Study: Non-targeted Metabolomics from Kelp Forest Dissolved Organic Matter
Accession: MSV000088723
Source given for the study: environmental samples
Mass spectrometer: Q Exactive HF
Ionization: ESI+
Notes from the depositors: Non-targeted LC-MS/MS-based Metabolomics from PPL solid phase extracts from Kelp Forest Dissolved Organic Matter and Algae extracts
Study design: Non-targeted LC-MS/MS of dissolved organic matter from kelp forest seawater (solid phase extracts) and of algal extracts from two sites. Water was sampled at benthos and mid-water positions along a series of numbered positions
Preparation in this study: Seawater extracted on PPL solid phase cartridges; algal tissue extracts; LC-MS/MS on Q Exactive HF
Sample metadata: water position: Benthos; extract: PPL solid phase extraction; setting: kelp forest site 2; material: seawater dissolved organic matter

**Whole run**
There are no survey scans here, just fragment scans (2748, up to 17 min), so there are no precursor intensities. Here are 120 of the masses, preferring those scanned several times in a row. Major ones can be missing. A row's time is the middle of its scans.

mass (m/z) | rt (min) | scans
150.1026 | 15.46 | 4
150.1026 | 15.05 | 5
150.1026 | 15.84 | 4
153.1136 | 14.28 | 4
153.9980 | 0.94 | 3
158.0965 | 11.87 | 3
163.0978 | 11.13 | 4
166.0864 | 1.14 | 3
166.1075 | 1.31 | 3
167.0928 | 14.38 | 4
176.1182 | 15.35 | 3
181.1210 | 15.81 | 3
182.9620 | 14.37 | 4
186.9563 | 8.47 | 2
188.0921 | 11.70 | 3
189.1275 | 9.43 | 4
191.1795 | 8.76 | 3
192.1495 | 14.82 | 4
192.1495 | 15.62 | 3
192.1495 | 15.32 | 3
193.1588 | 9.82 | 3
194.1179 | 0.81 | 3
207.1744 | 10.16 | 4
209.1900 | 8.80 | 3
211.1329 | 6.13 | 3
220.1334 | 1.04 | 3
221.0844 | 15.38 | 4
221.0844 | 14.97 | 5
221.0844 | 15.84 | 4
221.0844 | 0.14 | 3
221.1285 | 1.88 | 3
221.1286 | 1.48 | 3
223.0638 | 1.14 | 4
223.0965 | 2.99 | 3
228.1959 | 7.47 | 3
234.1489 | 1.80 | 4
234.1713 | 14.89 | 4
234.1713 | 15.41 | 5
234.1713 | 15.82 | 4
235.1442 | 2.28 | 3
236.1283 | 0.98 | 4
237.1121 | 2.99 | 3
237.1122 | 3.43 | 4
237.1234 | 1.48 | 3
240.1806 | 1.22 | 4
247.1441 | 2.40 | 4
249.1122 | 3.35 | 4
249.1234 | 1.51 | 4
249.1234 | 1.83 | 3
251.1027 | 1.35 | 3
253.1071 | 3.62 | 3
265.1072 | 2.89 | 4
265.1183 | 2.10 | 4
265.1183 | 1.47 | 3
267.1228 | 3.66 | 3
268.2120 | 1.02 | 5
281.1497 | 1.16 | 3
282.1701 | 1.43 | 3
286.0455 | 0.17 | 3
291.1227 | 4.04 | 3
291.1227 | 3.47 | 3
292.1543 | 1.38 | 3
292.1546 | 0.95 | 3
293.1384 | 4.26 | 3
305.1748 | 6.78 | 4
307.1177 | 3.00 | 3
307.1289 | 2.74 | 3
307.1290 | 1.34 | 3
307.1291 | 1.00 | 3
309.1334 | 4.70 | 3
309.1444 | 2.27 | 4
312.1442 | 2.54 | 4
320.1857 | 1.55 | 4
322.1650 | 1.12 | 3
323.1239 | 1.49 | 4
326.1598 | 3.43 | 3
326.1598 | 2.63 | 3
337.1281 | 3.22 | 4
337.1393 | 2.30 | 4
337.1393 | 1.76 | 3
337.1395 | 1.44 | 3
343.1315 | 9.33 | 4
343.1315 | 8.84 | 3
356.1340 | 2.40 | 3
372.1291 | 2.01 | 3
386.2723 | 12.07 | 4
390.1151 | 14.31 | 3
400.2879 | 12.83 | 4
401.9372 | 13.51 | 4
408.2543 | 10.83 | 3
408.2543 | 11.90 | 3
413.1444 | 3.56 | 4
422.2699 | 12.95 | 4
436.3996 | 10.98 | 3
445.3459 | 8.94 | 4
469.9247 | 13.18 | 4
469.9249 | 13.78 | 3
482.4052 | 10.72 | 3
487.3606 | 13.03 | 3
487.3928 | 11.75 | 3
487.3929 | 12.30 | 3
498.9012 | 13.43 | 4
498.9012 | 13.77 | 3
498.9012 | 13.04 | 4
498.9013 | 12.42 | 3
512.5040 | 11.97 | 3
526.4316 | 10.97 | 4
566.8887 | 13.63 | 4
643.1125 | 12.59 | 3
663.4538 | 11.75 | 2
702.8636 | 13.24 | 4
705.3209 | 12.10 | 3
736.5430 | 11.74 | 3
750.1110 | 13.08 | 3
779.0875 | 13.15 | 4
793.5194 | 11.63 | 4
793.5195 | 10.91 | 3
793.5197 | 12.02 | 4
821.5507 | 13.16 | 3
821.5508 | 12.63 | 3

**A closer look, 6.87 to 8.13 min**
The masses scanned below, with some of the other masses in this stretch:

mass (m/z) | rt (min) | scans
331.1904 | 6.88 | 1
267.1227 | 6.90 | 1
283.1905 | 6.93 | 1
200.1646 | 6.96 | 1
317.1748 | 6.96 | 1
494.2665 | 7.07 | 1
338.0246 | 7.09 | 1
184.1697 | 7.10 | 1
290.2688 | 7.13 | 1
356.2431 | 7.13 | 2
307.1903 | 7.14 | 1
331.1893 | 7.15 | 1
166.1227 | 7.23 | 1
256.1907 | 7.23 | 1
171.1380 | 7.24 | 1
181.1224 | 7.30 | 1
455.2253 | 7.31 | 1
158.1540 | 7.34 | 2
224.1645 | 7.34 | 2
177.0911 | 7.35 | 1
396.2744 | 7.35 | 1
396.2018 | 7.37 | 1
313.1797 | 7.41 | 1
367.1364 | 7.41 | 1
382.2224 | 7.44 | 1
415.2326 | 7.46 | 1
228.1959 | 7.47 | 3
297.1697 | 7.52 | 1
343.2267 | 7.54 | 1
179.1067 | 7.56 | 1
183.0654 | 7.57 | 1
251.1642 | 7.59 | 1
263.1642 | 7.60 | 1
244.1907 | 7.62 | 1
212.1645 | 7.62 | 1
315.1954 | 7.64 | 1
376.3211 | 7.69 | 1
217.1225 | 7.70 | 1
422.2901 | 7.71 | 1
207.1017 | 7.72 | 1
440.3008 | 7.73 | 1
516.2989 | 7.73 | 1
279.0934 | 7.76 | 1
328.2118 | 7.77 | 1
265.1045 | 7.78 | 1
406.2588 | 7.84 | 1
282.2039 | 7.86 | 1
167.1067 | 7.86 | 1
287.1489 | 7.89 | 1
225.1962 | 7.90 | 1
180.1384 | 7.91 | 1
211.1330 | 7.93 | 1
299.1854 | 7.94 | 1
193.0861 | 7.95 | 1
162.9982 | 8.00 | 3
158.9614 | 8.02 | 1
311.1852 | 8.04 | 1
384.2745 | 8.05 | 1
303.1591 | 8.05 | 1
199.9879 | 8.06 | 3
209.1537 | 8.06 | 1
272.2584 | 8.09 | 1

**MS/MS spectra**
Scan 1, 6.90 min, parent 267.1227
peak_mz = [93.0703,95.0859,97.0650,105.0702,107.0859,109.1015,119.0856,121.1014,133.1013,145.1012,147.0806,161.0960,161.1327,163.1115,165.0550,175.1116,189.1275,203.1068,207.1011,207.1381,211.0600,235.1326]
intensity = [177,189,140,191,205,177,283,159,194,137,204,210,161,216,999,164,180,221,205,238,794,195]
C14H19O5+; most likely C14H18O5 as [M+H]+. No structure assigned.
Peaks:
211.0600: C10H11O5+
203.1068: C13H15O2+
189.1275: C13H17O+
175.1116: C12H15O+
165.0550: C9H9O3+
163.1115: C11H15O+
161.1327: C12H17+
161.0960: C11H13O+
147.0806: C10H11O+
145.1012: C11H13+
133.1013: C10H13+
121.1014: C9H13+
119.0856: C9H11+
109.1015: C8H13+
107.0859: C8H11+
105.0702: C8H9+
97.0650: C6H9O+
95.0859: C7H11+
93.0703: C7H9+

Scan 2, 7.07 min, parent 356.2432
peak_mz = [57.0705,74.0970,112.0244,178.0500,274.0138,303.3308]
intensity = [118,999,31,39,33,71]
Best ion formula, uncertain: C19H34NO5+.
Peaks:
74.0970: C4H12N+
57.0705: C4H9+

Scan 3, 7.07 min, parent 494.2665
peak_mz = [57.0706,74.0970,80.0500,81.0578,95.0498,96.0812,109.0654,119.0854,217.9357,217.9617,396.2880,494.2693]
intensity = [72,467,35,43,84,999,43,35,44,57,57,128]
By mass alone: 96.0812 C6H10N+, 95.0498 C6H7O+, 74.0970 C4H12N+. Candidate ion formulas, none certain: C26H41NO6P+ 0.28.

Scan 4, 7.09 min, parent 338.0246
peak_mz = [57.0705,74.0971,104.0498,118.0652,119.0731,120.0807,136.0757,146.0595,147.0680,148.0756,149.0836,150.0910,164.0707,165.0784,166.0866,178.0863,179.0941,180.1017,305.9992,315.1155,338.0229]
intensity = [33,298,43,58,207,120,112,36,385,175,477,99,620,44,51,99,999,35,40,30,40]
By mass alone: 136.0757 C8H10NO+, 120.0807 C8H10N+, 118.0652 C8H8N+, 74.0971 C4H12N+.

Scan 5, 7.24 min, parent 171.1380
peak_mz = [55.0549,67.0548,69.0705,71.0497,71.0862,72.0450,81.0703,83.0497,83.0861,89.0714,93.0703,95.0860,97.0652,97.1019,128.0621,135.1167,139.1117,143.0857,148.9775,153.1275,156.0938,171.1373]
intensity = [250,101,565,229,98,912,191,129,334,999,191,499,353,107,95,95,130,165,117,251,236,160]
C10H19O2+; most likely C10H18O2 as [M+H]+. No structure assigned.
Peaks:
171.1373: precursor
153.1275: C10H17O+
139.1117: C9H15O+
135.1167: C10H15+
97.1019: C7H13+
97.0652: C6H9O+
95.0860: C7H11+
93.0703: C7H9+
83.0861: C6H11+
83.0497: C5H7O+
81.0703: C6H9+
71.0862: C5H11+
71.0497: C4H7O+
69.0705: C5H9+
67.0548: C5H7+
55.0549: C4H7+

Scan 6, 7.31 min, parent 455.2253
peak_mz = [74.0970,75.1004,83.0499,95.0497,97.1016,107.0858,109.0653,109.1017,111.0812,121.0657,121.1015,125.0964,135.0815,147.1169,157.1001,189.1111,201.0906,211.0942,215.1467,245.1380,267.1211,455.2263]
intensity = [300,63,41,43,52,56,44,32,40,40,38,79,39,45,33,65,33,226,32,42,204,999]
By mass alone: 147.1169 C11H15+, 125.0964 C8H13O+, 121.1015 C9H13+, 111.0812 C7H11O+, 109.1017 C8H13+, 109.0653 C7H9O+, 107.0858 C8H11+, 97.1016 C7H13+, 95.0497 C6H7O+, 74.0970 C4H12N+.

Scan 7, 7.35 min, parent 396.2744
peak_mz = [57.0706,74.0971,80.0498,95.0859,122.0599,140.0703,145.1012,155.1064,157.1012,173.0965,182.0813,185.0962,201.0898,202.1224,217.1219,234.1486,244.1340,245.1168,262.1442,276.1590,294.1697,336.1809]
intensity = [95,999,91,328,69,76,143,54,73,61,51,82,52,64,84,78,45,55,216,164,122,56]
Best ion formula, uncertain: C22H38NO5+.
Peaks:
234.1486: C14H20NO2+
217.1219: C14H17O2+
202.1224: C13H16NO+
185.0962: C13H13O+
182.0813: C9H12NO3+
173.0965: C12H13O+
157.1012: C12H13+
155.1064: C9H15O2+
145.1012: C11H13+
95.0859: C7H11+
57.0706: C4H9+

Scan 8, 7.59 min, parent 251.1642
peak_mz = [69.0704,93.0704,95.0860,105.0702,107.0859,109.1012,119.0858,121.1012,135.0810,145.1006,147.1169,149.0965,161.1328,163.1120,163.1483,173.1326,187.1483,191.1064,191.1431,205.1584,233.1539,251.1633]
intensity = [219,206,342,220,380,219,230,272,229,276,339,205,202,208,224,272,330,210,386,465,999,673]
C15H23O3+; most likely C15H22O3 as [M+H]+. No structure assigned.
Peaks:
251.1633: precursor
233.1539: C15H21O2+
205.1584: C14H21O+
191.1431: C13H19O+
191.1064: C12H15O2+
187.1483: C14H19+
173.1326: C13H17+
163.1483: C12H19+
163.1120: C11H15O+
161.1328: C12H17+
149.0965: C10H13O+
147.1169: C11H15+
145.1006: C11H13+
135.0810: C9H11O+
121.1012: C9H13+
119.0858: C9H11+
109.1012: C8H13+
107.0859: C8H11+
105.0702: C8H9+
95.0860: C7H11+
93.0704: C7H9+
69.0704: C5H9+

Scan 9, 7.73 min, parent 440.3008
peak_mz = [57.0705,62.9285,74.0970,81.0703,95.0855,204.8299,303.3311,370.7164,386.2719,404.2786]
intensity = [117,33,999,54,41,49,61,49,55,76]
Best ion formula, uncertain: C24H42NO6+.
Peaks:
95.0855: C7H11+
81.0703: C6H9+
74.0970: C4H12N+
57.0705: C4H9+

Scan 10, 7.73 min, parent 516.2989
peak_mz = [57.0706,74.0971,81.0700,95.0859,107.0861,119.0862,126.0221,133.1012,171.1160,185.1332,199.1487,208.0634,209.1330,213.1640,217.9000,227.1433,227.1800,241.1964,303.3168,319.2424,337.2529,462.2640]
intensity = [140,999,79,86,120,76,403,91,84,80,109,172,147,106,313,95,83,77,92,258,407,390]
Taurocholic acid, CC(CCC(=O)NCCS(=O)(=O)O)C1CCC2C3C(O)CC4CC(O)CCC4(C)C3CC(O)C12C or a close isomer (C26H45NO7S, [M+H]+).
Peaks:
337.2529: C24H33O+
319.2424: C24H31+
241.1964: C18H25+
227.1800: C17H23+
227.1433: C16H19O+
213.1640: C16H21+
209.1330: C16H17+
208.0634: C7H14NO4S+
199.1487: C15H19+
185.1332: C14H17+
133.1012: C10H13+
126.0221: C2H8NO3S+
119.0862: C9H11+
107.0861: C8H11+
95.0859: C7H11+
81.0700: C6H9+
74.0971: C4H12N+
57.0706: C4H9+
Candidates for C26H45NO7S [M+H]+, with the chance of each:
Taurocholic acid, CC(CCC(=O)NCCS(=O)(=O)O)C1CCC2C3C(O)CC4CC(O)CCC4(C)C3CC(O)C12C (0.44)
CC(CCC(=O)NCCS(=O)(=O)O)C1CCC2C3(O)CCC4CC(O)CCC4(C)C3CC(O)C12C (0.17)
CC(CCC(=O)NCCS(=O)(=O)O)C1CCC2C3C(O)CC4CC(O)CCC4(C)C3(O)CCC12C (0.04)
none of these (0.35)

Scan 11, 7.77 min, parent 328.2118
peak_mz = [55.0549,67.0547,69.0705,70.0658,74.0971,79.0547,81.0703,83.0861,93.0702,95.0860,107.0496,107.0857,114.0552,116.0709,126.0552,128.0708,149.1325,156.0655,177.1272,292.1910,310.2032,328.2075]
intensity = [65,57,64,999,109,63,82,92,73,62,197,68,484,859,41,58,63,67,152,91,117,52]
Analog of 3-hydroxyundecanoyl proline (CCCCCCCCC(O)CC(=O)N1CCCC1C(=O)O); mass difference +27.9949, +CO. 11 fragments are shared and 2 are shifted. So [M+H]+ of C17H29NO5. The link is tentative.
Peaks:
177.1272: C12H17O+
149.1325: C11H17+
116.0709: C5H10NO2+
114.0552: C5H8NO2+
107.0857: C8H11+
107.0496: C7H7O+
95.0860: C7H11+
93.0702: C7H9+
83.0861: C6H11+
81.0703: C6H9+
79.0547: C6H7+
70.0658: C4H8N+
69.0705: C5H9+
67.0547: C5H7+
55.0549: C4H7+

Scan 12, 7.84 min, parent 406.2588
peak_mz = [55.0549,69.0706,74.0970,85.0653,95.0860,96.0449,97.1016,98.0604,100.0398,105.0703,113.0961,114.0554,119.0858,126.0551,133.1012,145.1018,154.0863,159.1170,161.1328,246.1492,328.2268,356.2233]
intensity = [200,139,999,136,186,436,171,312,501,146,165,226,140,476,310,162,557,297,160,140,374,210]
Ion formula C23H36NO5+; adduct and structure open.
Peaks:
356.2233: C22H30NO3+
246.1492: C15H20NO2+
161.1328: C12H17+
159.1170: C12H15+
154.0863: C8H12NO2+
145.1018: C11H13+
133.1012: C10H13+
126.0551: C6H8NO2+
119.0858: C9H11+
114.0554: C5H8NO2+
113.0961: C7H13O+
105.0703: C8H9+
100.0398: C4H6NO2+
98.0604: C5H8NO+
97.1016: C7H13+
96.0449: C5H6NO+
95.0860: C7H11+
85.0653: C5H9O+
74.0970: C4H12N+
69.0706: C5H9+
55.0549: C4H7+

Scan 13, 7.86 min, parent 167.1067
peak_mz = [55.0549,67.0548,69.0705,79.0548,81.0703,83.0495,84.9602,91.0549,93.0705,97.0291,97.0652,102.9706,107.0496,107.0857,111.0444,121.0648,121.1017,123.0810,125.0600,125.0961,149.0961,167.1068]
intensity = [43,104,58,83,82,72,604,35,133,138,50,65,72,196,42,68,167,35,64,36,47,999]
Ion formula C10H15O2+; adduct and structure open.
Peaks:
167.1068: precursor
149.0961: C10H13O+
125.0961: C8H13O+
125.0600: C7H9O2+
123.0810: C8H11O+
121.1017: C9H13+
121.0648: C8H9O+
111.0444: C6H7O2+
107.0857: C8H11+
107.0496: C7H7O+
97.0652: C6H9O+
97.0291: C5H5O2+
93.0705: C7H9+
91.0549: C7H7+
83.0495: C5H7O+
81.0703: C6H9+
79.0548: C6H7+
69.0705: C5H9+
67.0548: C5H7+
55.0549: C4H7+

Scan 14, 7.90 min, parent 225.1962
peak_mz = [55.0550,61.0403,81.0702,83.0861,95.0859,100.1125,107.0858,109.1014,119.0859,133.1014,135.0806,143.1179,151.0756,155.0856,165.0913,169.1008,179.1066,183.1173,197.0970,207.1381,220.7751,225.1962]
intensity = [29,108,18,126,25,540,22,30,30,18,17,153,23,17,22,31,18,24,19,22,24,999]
[M+H]+ of C13H24N2O: Dicyclohexylurea, O=C(NC1CCCCC1)NC1CCCCC1. Likely class: Organic carbonic acids and derivatives.
Peaks:
225.1962: precursor
143.1179: C7H15N2O+
119.0859: C9H11+
109.1014: C8H13+
107.0858: C8H11+
100.1125: C6H14N+
95.0859: C7H11+
83.0861: C6H11+
55.0550: C4H7+
Candidates for C13H24N2O [M+H]+, with the chance of each:
Dicyclohexylurea, O=C(NC1CCCCC1)NC1CCCCC1 (0.93)
none of these (0.07)

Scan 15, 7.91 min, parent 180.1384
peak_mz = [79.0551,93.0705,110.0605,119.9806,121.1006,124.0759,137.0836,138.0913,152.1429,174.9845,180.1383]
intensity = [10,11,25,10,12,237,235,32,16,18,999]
Ion formula C11H18NO+; adduct and structure open.
Peaks:
180.1383: precursor
152.1429: C10H18N+
138.0913: C8H12NO+
137.0836: C8H11NO+•
124.0759: C7H10NO+
121.1006: C9H13+
110.0605: C6H8NO+
93.0705: C7H9+
79.0551: C6H7+

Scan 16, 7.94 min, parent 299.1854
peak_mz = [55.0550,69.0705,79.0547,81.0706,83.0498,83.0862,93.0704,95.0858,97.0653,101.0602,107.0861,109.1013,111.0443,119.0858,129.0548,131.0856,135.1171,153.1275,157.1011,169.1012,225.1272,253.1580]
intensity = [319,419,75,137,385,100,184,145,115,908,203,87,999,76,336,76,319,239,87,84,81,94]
Ion formula C16H27O5+; adduct and structure open.
Peaks:
169.1012: C13H13+
157.1011: C12H13+
153.1275: C10H17O+
135.1171: C10H15+
131.0856: C10H11+
129.0548: C6H9O3+
119.0858: C9H11+
111.0443: C6H7O2+
109.1013: C8H13+
107.0861: C8H11+
101.0602: C5H9O2+
97.0653: C6H9O+
95.0858: C7H11+
93.0704: C7H9+
83.0862: C6H11+
83.0498: C5H7O+
81.0706: C6H9+
79.0547: C6H7+
69.0705: C5H9+
55.0550: C4H7+

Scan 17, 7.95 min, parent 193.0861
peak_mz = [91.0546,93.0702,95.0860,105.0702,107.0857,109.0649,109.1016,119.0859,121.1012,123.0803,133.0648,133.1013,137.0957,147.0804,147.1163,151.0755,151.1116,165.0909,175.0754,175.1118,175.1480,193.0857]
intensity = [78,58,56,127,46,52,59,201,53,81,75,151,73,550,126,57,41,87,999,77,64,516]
C11H13O3+; most likely C11H12O3 as [M+H]+. No structure assigned.
Peaks:
193.0857: precursor
175.0754: C11H11O2+
165.0909: C10H13O2+
151.0755: C9H11O2+
147.0804: C10H11O+
137.0957: C9H13O+
133.0648: C9H9O+
123.0803: C8H11O+
121.1012: C9H13+
119.0859: C9H11+
109.1016: C8H13+
109.0649: C7H9O+
107.0857: C8H11+
105.0702: C8H9+
95.0860: C7H11+
93.0702: C7H9+
91.0546: C7H7+

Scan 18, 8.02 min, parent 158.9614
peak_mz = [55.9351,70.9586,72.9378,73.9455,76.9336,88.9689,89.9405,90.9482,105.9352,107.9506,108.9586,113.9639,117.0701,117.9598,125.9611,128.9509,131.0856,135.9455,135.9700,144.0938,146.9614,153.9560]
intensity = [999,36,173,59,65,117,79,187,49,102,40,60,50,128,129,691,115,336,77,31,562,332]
Reads as salt cluster ion.

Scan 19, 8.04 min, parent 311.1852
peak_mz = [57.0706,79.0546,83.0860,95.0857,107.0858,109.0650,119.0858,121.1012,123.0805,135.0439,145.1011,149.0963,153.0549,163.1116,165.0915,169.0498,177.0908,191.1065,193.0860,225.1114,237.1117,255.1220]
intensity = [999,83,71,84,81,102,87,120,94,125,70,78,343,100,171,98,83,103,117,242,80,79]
C17H27O5+; most likely C17H26O5 as [M+H]+. No structure assigned.
Peaks:
193.0860: C11H13O3+
191.1065: C12H15O2+
177.0908: C11H13O2+
169.0498: C8H9O4+
165.0915: C10H13O2+
163.1116: C11H15O+
153.0549: C8H9O3+
149.0963: C10H13O+
145.1011: C11H13+
135.0439: C8H7O2+
123.0805: C8H11O+
121.1012: C9H13+
119.0858: C9H11+
109.0650: C7H9O+
107.0858: C8H11+
95.0857: C7H11+
83.0860: C6H11+
79.0546: C6H7+
57.0706: C4H9+

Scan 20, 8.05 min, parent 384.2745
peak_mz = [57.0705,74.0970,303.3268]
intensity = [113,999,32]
Best ion formula, uncertain: C21H38NO5+.
Peaks:
74.0970: C4H12N+
57.0705: C4H9+

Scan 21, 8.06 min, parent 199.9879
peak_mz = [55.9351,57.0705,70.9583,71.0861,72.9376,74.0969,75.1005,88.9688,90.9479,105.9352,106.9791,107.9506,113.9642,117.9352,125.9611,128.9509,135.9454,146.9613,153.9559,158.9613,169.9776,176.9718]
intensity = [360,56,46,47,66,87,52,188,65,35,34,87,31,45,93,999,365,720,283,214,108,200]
Reads as inorganic or metal-containing ion.

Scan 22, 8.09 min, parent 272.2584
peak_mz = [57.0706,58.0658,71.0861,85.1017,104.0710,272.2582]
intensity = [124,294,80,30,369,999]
Likely 2-(Dodecyldimethylammonio)acetate, CCCCCCCCCCCC[N+](C)(C)CC(=O)[O-] or a close isomer (C16H33NO2, [M+H]+). Likely class: Carboxylic acids and derivatives.
Peaks:
272.2582: precursor
104.0710: C4H10NO2+
85.1017: C6H13+
71.0861: C5H11+
58.0658: C3H8N+
57.0706: C4H9+

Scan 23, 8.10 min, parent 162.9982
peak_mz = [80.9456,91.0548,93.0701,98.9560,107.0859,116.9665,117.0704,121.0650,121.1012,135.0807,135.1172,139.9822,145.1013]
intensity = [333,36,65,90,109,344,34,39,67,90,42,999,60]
Reads as inorganic or metal-containing ion. A better scan would help confirm this.

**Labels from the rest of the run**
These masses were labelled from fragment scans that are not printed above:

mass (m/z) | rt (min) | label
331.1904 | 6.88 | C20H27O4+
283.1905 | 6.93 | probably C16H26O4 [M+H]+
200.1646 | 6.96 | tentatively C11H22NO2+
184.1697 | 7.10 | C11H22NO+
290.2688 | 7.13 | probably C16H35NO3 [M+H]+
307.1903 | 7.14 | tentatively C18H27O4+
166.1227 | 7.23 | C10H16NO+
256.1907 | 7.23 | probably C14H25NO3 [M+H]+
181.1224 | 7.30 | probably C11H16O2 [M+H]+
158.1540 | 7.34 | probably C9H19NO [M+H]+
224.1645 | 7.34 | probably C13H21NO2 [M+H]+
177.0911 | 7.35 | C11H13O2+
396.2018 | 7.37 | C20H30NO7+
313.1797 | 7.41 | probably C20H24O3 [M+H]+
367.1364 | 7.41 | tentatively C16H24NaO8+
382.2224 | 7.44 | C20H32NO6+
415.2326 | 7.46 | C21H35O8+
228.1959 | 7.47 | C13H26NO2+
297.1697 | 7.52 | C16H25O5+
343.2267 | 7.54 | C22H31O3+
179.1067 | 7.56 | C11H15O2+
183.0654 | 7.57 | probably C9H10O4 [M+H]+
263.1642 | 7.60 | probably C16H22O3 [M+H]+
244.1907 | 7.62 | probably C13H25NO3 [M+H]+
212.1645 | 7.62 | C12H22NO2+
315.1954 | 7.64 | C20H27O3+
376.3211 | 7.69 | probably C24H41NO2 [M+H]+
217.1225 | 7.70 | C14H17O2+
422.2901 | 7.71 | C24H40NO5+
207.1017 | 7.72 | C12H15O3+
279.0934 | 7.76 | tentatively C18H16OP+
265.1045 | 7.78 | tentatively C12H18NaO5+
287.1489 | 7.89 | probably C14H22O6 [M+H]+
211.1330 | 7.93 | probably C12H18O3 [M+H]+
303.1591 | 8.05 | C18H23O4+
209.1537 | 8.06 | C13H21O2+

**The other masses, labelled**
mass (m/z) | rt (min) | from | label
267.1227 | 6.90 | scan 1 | probably C14H18O5 [M+H]+
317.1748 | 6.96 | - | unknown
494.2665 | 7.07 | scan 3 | unknown
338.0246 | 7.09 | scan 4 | unknown
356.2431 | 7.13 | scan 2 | tentatively C19H34NO5+
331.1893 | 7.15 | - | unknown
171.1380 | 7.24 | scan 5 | probably C10H18O2 [M+H]+
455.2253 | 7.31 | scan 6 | unknown
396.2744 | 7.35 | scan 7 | tentatively C22H38NO5+
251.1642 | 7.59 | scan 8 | probably C15H22O3 [M+H]+
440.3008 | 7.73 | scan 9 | tentatively C24H42NO6+
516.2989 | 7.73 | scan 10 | Taurocholic acid or an isomer, C26H45NO7S [M+H]+
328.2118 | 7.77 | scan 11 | probably C17H29NO5 [M+H]+
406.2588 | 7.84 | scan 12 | C23H36NO5+
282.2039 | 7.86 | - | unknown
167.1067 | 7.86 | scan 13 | C10H15O2+
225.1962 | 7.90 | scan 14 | Dicyclohexylurea, C13H24N2O [M+H]+, usually a lab contaminant
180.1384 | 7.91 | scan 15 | C11H18NO+
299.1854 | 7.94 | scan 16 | C16H27O5+
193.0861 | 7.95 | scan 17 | probably C11H12O3 [M+H]+
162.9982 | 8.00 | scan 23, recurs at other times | probably an inorganic or metal-containing ion (perhaps background, or a peak's tail)
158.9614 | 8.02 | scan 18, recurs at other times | probably a salt cluster ion (perhaps background, or a peak's tail)
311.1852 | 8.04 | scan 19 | probably C17H26O5 [M+H]+
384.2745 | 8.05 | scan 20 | tentatively C21H38NO5+
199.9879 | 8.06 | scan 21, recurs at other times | probably an inorganic or metal-containing ion (perhaps background, or a peak's tail)
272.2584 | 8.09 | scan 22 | likely 2-(Dodecyldimethylammonio)acetate or an isomer, C16H33NO2 [M+H]+, usually a lab contaminant